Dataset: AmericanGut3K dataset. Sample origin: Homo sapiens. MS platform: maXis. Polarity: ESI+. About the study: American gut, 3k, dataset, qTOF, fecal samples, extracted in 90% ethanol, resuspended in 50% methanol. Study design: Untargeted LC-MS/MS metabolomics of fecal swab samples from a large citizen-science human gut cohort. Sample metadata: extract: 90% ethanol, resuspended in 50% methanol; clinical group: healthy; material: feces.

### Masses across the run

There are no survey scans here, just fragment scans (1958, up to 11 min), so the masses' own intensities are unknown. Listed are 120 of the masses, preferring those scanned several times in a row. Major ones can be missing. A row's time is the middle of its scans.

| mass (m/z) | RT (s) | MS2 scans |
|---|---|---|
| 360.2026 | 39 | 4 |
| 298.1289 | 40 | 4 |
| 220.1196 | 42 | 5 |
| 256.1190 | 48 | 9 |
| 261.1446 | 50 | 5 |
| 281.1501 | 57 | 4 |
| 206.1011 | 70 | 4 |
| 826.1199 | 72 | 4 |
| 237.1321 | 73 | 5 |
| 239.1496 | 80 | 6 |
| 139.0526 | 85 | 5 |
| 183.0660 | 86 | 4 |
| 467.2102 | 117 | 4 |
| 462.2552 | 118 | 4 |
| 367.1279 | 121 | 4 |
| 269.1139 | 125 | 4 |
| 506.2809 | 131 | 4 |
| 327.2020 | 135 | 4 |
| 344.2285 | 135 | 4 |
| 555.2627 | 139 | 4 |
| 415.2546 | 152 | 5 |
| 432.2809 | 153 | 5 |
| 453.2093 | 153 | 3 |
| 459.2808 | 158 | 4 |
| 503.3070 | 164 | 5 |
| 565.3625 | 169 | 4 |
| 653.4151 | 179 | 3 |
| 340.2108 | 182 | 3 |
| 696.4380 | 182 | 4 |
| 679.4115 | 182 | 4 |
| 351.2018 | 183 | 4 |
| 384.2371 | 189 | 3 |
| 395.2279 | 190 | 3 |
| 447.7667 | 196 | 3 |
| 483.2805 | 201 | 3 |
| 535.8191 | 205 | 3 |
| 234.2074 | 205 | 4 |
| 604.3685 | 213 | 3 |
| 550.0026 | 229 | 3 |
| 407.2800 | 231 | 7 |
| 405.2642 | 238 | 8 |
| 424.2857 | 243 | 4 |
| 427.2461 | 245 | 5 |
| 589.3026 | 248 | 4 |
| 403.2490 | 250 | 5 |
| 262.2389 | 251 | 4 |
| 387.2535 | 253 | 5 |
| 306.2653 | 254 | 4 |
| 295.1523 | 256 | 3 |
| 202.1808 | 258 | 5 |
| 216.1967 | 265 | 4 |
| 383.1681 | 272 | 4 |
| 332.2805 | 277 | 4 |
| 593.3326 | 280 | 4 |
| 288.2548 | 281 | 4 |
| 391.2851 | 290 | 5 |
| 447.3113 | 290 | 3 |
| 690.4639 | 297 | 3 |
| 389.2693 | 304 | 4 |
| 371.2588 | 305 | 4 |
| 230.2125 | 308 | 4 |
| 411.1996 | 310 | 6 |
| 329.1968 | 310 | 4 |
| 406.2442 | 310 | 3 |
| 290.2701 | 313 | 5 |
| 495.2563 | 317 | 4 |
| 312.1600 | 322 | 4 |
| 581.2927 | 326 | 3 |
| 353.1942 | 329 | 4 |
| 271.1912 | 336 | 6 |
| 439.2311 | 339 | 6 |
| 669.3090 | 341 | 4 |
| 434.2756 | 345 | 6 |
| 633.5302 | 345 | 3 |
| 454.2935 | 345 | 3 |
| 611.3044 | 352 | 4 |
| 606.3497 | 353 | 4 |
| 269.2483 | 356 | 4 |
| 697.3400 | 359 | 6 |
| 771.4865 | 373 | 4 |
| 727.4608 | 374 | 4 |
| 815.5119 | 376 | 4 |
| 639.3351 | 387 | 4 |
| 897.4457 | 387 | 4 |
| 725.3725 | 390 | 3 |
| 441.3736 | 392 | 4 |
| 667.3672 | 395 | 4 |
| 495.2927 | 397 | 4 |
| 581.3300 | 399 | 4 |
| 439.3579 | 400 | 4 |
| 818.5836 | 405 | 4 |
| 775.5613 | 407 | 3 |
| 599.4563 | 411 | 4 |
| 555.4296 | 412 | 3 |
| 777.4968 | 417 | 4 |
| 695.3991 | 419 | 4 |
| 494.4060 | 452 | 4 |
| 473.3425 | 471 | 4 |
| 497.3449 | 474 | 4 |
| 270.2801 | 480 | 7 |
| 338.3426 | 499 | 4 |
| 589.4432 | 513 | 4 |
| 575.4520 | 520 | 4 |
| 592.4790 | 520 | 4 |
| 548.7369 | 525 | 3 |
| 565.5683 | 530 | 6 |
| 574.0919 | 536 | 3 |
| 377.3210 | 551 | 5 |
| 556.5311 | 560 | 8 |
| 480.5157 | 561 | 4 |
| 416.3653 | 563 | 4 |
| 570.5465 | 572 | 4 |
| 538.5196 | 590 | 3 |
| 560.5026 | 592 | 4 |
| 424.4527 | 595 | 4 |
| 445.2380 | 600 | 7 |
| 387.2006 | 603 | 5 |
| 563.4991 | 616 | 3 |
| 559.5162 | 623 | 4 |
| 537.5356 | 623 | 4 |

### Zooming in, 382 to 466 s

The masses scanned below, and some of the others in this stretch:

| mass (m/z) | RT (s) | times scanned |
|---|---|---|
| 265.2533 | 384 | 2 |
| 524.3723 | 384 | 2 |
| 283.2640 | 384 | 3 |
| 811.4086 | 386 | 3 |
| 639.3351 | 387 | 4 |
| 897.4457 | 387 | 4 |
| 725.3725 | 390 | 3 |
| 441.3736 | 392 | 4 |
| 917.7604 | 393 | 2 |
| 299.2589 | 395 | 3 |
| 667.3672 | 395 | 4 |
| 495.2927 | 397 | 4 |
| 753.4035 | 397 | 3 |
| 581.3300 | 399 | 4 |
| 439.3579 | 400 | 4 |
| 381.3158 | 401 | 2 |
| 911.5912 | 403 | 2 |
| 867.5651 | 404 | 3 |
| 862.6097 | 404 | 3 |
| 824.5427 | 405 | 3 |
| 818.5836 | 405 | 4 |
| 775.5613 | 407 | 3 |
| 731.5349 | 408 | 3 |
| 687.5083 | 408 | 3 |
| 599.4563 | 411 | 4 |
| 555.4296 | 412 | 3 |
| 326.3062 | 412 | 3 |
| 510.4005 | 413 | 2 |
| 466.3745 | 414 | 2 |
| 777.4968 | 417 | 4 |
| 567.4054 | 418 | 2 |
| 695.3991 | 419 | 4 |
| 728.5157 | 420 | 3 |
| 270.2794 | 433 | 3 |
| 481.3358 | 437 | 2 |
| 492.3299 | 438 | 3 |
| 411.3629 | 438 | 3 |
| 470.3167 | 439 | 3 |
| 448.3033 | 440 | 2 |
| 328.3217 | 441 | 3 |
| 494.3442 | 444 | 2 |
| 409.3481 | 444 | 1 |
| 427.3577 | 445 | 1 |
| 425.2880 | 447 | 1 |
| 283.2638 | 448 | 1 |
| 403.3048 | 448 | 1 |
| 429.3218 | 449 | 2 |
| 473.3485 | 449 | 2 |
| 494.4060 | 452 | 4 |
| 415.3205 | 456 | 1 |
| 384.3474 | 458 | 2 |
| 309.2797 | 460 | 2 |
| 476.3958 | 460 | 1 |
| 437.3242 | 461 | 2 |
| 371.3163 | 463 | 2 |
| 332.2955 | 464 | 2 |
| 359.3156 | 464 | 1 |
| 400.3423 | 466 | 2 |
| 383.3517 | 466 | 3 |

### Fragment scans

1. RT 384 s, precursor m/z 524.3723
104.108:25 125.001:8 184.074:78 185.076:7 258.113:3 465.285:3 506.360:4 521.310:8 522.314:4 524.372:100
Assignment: lysophosphatidylcholine; LPC 18:0; C26H54NO7P; [M+H]+. Branching and the place of the chain on the backbone are not determined.
Peaks: 524.372: precursor | 506.360: C26H53NO6P+ (loss of H2O) | 184.074: C5H15NO4P+ | 125.001: C2H6O4P+ | 104.108: C5H14NO+

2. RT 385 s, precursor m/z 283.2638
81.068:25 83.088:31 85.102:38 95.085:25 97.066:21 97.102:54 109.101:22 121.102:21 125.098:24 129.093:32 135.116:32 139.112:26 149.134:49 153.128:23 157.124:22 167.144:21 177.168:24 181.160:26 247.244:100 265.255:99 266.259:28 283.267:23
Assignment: Ion formula C18H35O2+; adduct and structure open.
Peaks: 283.267: precursor | 265.255: C18H33O+ (loss of H2O) | 247.244: C18H31+ (loss of 2 H2O) | 167.144: C11H19O+ (loss of C7H16O) | 153.128: C10H17O+ (loss of C8H18O) | 149.134: C11H17+ | 139.112: C9H15O+ (loss of C9H20O) | 121.102: C9H13+ | 109.101: C8H13+ (loss of C10H22O2) | 97.102: C7H13+ (loss of C11H22O2) | 97.066: C6H9O+ (loss of C12H26O) | 85.102: C6H13+ (loss of C12H22O2)

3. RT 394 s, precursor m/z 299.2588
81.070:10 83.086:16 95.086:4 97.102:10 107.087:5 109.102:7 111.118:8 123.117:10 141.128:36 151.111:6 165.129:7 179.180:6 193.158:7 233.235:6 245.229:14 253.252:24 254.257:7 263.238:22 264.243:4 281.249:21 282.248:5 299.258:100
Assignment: Ion formula C18H35O3+; adduct and structure open.
Peaks: 299.258: precursor | 281.249: C18H33O2+ (loss of H2O) | 263.238: C18H31O+ (loss of 2 H2O) | 253.252: C17H33O+ (loss of CH2O2) | 179.180: C13H23+ (loss of C5H12O3) | 141.128: C9H17O+ (loss of C9H18O2) | 123.117: C9H15+ (loss of C9H20O3) | 111.118: C8H15+ (loss of C10H20O3) | 109.102: C8H13+ (loss of C10H22O3) | 107.087: C8H11+ | 97.102: C7H13+ | 95.086: C7H11+ | 83.086: C6H11+ | 81.070: C6H9+

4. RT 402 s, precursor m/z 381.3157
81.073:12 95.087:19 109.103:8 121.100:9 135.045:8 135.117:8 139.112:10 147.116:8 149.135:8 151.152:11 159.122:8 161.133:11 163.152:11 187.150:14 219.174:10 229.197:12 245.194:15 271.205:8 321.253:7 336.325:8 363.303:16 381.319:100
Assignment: Ion formula probably C27H41O+. A better scan would help confirm this.

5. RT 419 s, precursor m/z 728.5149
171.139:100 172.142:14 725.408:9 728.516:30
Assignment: Ion C36H74NO13+, likely [M+NH4]+ of C36H70O13; structure open.
Ranked candidates for C36H70O13 [M+NH4]+: CCCCCCCC(=O)OCCOCCOCCOCCOCCOCCOCCOCCOCCOCCOC(=O)CCCCCCC: 45% | CCCCCCCC(=O)OCCOCCOCCOCCOCCOCCOCCOCCOCCOCCOC(=O)C(CC)CCCC: 15% | CCCCC(CC)C(=O)OCCOCCOCCOCCOCCOCCOCCOCCOCCOCCOC(=O)C(CC)CCCC: 4% | something else: 36%
Peaks: 728.516: precursor | 171.139: C10H19O2+

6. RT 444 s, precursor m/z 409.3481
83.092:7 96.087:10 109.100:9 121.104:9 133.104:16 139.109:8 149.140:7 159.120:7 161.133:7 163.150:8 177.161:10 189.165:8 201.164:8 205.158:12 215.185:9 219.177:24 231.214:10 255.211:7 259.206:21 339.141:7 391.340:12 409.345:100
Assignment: Ion formula probably C29H45O+. May be an in-source fragment.

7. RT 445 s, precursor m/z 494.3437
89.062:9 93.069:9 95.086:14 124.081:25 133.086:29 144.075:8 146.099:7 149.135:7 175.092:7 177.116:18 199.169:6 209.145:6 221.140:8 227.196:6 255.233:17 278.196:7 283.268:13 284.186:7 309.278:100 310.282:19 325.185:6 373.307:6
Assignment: Fragments with one fitting formula: 95.086 C7H11+.

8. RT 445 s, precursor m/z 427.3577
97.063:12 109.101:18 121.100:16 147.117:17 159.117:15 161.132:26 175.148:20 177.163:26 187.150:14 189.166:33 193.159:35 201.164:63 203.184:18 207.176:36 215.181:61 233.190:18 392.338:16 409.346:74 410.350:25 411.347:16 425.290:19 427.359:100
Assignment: Ion C29H47O2+, likely [M+H]+ of C29H46O2; structure open.
Peaks: 427.359: precursor | 409.346: C29H45O+ (loss of H2O) | 233.190: C16H25O+ (loss of C13H22O) | 215.181: C16H23+ | 207.176: C14H23O+ | 201.164: C15H21+ | 193.159: C13H21O+ | 187.150: C14H19+ | 175.148: C13H19+ | 159.117: C12H15+ | 147.117: C11H15+ | 109.101: C8H13+

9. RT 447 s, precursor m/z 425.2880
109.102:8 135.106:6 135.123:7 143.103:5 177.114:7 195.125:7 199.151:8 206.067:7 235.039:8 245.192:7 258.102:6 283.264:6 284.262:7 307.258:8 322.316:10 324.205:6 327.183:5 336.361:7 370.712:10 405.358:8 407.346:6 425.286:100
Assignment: Ion formula probably C22H42NaO6+. A better scan would help confirm this.

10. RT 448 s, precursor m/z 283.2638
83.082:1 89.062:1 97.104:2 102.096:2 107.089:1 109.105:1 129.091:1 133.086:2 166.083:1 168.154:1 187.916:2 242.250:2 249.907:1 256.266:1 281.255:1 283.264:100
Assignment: Ion formula probably C18H35O2+.

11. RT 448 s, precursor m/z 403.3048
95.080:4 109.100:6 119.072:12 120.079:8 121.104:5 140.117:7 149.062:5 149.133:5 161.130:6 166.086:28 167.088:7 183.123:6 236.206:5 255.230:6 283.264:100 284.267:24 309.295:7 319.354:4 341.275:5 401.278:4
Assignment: Tentatively 2-[2-(2-hexadecanoyloxyethoxy)ethoxy]acetic acid, CCCCCCCCCCCCCCCC(=O)OCCOCCOCC(=O)O or a related isomer (C22H42O6, [M+H]+).
Peaks: 283.264: C18H35O2+ (loss of C4H8O4) | 149.133: C11H17+

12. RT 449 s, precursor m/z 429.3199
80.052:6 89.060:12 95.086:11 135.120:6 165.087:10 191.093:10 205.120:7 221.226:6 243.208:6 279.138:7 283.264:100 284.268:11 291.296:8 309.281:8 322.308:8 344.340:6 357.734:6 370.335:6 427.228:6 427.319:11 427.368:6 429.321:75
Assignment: Ion formula probably C24H45O6+. A better scan would help confirm this.
Peaks: 429.321: precursor | 309.281: C20H37O2+ (loss of C4H8O4) | 283.264: C18H35O2+ (loss of C6H10O4) | 221.226: C16H29+ | 191.093: C8H15O5+ | 95.086: C7H11+

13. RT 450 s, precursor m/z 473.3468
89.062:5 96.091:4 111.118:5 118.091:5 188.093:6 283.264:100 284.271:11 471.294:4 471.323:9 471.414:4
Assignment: Ion formula probably C26H49O7+. A better scan would help confirm this.
Ranked candidates for C26H48O7 [M+H]+: 6-[2-(2-hexadecanoyloxyethoxy)ethoxy]-6-oxohexanoic acid, CCCCCCCCCCCCCCCC(=O)OCCOCCOC(=O)CCCCC(=O)O (in silico): 6% | bkos#36, CC1OC(OCCCCCCCCCCCCCCCCCC(=O)CC(=O)O)C(O)CC1O: 4% | something else: 90%
Peaks: 283.264: C18H35O2+ (loss of C8H14O5) | 111.118: C8H15+

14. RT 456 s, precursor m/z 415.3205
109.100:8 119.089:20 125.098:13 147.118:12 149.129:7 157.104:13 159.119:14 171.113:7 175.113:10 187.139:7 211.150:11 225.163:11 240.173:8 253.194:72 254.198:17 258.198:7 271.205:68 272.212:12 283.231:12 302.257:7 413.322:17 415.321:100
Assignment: Ion formula C27H43O3+; adduct and structure open.

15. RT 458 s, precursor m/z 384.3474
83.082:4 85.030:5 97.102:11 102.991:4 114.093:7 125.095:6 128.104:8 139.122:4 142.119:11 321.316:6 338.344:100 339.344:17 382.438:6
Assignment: Ion C23H46NO3+, likely [M+H]+ of C23H45NO3; structure open.
Peaks: 338.344: C22H44NO+ (loss of CH2O2) | 321.316: C22H41O+ (loss of CH5NO2) | 97.102: C7H13+

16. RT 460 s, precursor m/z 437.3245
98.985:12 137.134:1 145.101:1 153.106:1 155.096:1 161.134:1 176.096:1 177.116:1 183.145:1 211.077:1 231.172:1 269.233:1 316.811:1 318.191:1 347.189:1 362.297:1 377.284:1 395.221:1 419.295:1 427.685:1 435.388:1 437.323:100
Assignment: Ion formula probably C24H46NaO5+. This ion alone may not settle the call.
Peaks: 437.323: precursor | 231.172: C14H24NaO+ | 161.134: C12H17+ | 145.101: C11H13+

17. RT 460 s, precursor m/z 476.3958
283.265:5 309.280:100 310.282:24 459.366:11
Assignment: Ion formula probably C26H54NO6+. A better scan would help confirm this. Much of the strong signal is not assigned to this ion.

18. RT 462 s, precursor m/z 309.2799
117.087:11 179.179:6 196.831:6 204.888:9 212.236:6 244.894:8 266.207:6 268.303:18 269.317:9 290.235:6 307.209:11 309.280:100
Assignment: Ion formula probably C20H37O2+.

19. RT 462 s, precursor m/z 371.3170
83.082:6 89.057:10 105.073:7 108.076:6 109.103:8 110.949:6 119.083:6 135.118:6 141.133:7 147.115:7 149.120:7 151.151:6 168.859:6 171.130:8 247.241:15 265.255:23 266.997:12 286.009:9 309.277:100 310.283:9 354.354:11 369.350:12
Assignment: Ion formula probably C22H43O4+.

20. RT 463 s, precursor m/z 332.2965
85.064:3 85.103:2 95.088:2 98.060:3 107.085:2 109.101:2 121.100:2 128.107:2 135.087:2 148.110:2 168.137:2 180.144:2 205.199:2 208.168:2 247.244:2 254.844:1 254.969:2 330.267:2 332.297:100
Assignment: Ion formula probably C22H38NO+. A better scan would help confirm this.

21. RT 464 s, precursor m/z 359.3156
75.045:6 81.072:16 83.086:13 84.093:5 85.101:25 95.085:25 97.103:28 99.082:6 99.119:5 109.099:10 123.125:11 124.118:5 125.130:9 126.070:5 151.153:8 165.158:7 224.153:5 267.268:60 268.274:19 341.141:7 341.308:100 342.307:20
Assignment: Ion formula C21H43O4+; adduct and structure open. A better scan would help confirm this.

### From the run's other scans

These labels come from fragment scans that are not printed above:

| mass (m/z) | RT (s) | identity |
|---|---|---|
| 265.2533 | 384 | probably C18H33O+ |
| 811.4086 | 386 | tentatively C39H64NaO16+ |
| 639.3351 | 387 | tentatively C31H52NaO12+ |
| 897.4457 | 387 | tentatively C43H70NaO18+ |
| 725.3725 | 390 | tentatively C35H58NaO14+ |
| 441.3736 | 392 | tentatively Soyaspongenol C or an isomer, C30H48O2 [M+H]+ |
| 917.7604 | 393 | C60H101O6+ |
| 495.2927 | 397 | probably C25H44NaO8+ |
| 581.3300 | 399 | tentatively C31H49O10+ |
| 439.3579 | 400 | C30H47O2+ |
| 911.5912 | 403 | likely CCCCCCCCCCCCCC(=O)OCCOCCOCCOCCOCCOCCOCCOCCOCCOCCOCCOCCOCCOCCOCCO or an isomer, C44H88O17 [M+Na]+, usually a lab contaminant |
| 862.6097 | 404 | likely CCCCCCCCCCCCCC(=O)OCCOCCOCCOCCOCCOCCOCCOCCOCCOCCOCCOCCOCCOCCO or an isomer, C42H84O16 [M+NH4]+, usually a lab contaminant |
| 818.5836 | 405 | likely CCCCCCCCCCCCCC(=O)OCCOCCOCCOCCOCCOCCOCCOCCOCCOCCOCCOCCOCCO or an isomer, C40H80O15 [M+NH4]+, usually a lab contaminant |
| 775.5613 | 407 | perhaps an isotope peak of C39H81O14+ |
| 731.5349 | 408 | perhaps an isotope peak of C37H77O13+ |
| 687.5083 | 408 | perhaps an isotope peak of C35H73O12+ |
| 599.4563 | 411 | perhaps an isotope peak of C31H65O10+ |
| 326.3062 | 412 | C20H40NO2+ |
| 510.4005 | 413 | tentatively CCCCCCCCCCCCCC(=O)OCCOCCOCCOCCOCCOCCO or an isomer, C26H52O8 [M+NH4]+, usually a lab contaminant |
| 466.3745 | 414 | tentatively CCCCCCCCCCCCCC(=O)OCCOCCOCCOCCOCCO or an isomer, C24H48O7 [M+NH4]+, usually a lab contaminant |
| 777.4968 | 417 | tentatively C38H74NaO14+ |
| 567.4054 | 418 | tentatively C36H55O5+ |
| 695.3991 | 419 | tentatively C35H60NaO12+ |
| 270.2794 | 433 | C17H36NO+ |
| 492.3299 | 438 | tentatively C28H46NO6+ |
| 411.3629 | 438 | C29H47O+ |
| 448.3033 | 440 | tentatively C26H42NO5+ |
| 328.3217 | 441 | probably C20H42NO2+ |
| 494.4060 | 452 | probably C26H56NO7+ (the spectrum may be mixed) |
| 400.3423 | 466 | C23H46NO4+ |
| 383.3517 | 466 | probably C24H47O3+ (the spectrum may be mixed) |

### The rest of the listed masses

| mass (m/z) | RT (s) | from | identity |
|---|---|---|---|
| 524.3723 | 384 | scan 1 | LPC 18:0, C26H54NO7P [M+H]+ |
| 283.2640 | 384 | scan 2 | C18H35O2+ |
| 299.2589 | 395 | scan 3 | C18H35O3+ |
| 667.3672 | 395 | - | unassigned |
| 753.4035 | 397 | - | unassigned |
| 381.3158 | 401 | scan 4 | tentatively C27H41O+ |
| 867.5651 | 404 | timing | probably [M+Na]+ of the molecule that gives 862.6097 (C42H84O16), usually a lab contaminant |
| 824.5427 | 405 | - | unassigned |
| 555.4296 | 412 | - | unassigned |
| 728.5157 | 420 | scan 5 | probably C36H70O13 [M+NH4]+ |
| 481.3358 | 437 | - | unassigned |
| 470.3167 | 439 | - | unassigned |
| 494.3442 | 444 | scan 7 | unassigned |
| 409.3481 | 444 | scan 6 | tentatively C29H45O+ |
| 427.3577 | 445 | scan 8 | probably C29H46O2 [M+H]+ |
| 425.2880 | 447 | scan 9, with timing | probably [M+Na]+ of the molecule that gives 403.3048 (C22H42O6), usually a lab contaminant |
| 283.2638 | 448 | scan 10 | tentatively C18H35O2+ |
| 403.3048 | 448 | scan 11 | tentatively 2-[2-(2-hexadecanoyloxyethoxy)ethoxy]acetic acid or an isomer, C22H42O6 [M+H]+, usually a lab contaminant |
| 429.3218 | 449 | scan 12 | tentatively C24H45O6+ |
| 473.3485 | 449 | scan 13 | tentatively C26H49O7+ |
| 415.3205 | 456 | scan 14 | probably C27H43O3+ |
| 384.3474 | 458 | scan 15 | probably C23H45NO3 [M+H]+ |
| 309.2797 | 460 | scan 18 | tentatively C20H37O2+ |
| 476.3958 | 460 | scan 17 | tentatively C26H54NO6+ (the spectrum may be mixed) |
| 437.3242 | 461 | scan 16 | tentatively C24H46NaO5+ |
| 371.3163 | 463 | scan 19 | tentatively C22H43O4+ |
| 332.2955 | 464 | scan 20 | tentatively C22H38NO+ |
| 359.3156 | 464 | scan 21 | probably C21H43O4+ |

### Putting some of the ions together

- At 404 s, 2 masses probably come from one molecule, likely CCCCCCCCCCCCCC(=O)OCCOCCOCCOCCOCCOCCOCCOCCOCCOCCOCCOCCOCCOCCO or an isomer (C42H84O16), usually a lab contaminant: 862.6097 [M+NH4]+ and 867.5651 [M+Na]+.
- At 448 s, 2 masses probably come from one molecule, tentatively 2-[2-(2-hexadecanoyloxyethoxy)ethoxy]acetic acid or an isomer (C22H42O6), usually a lab contaminant: 403.3048 [M+H]+ and 425.2880 [M+Na]+.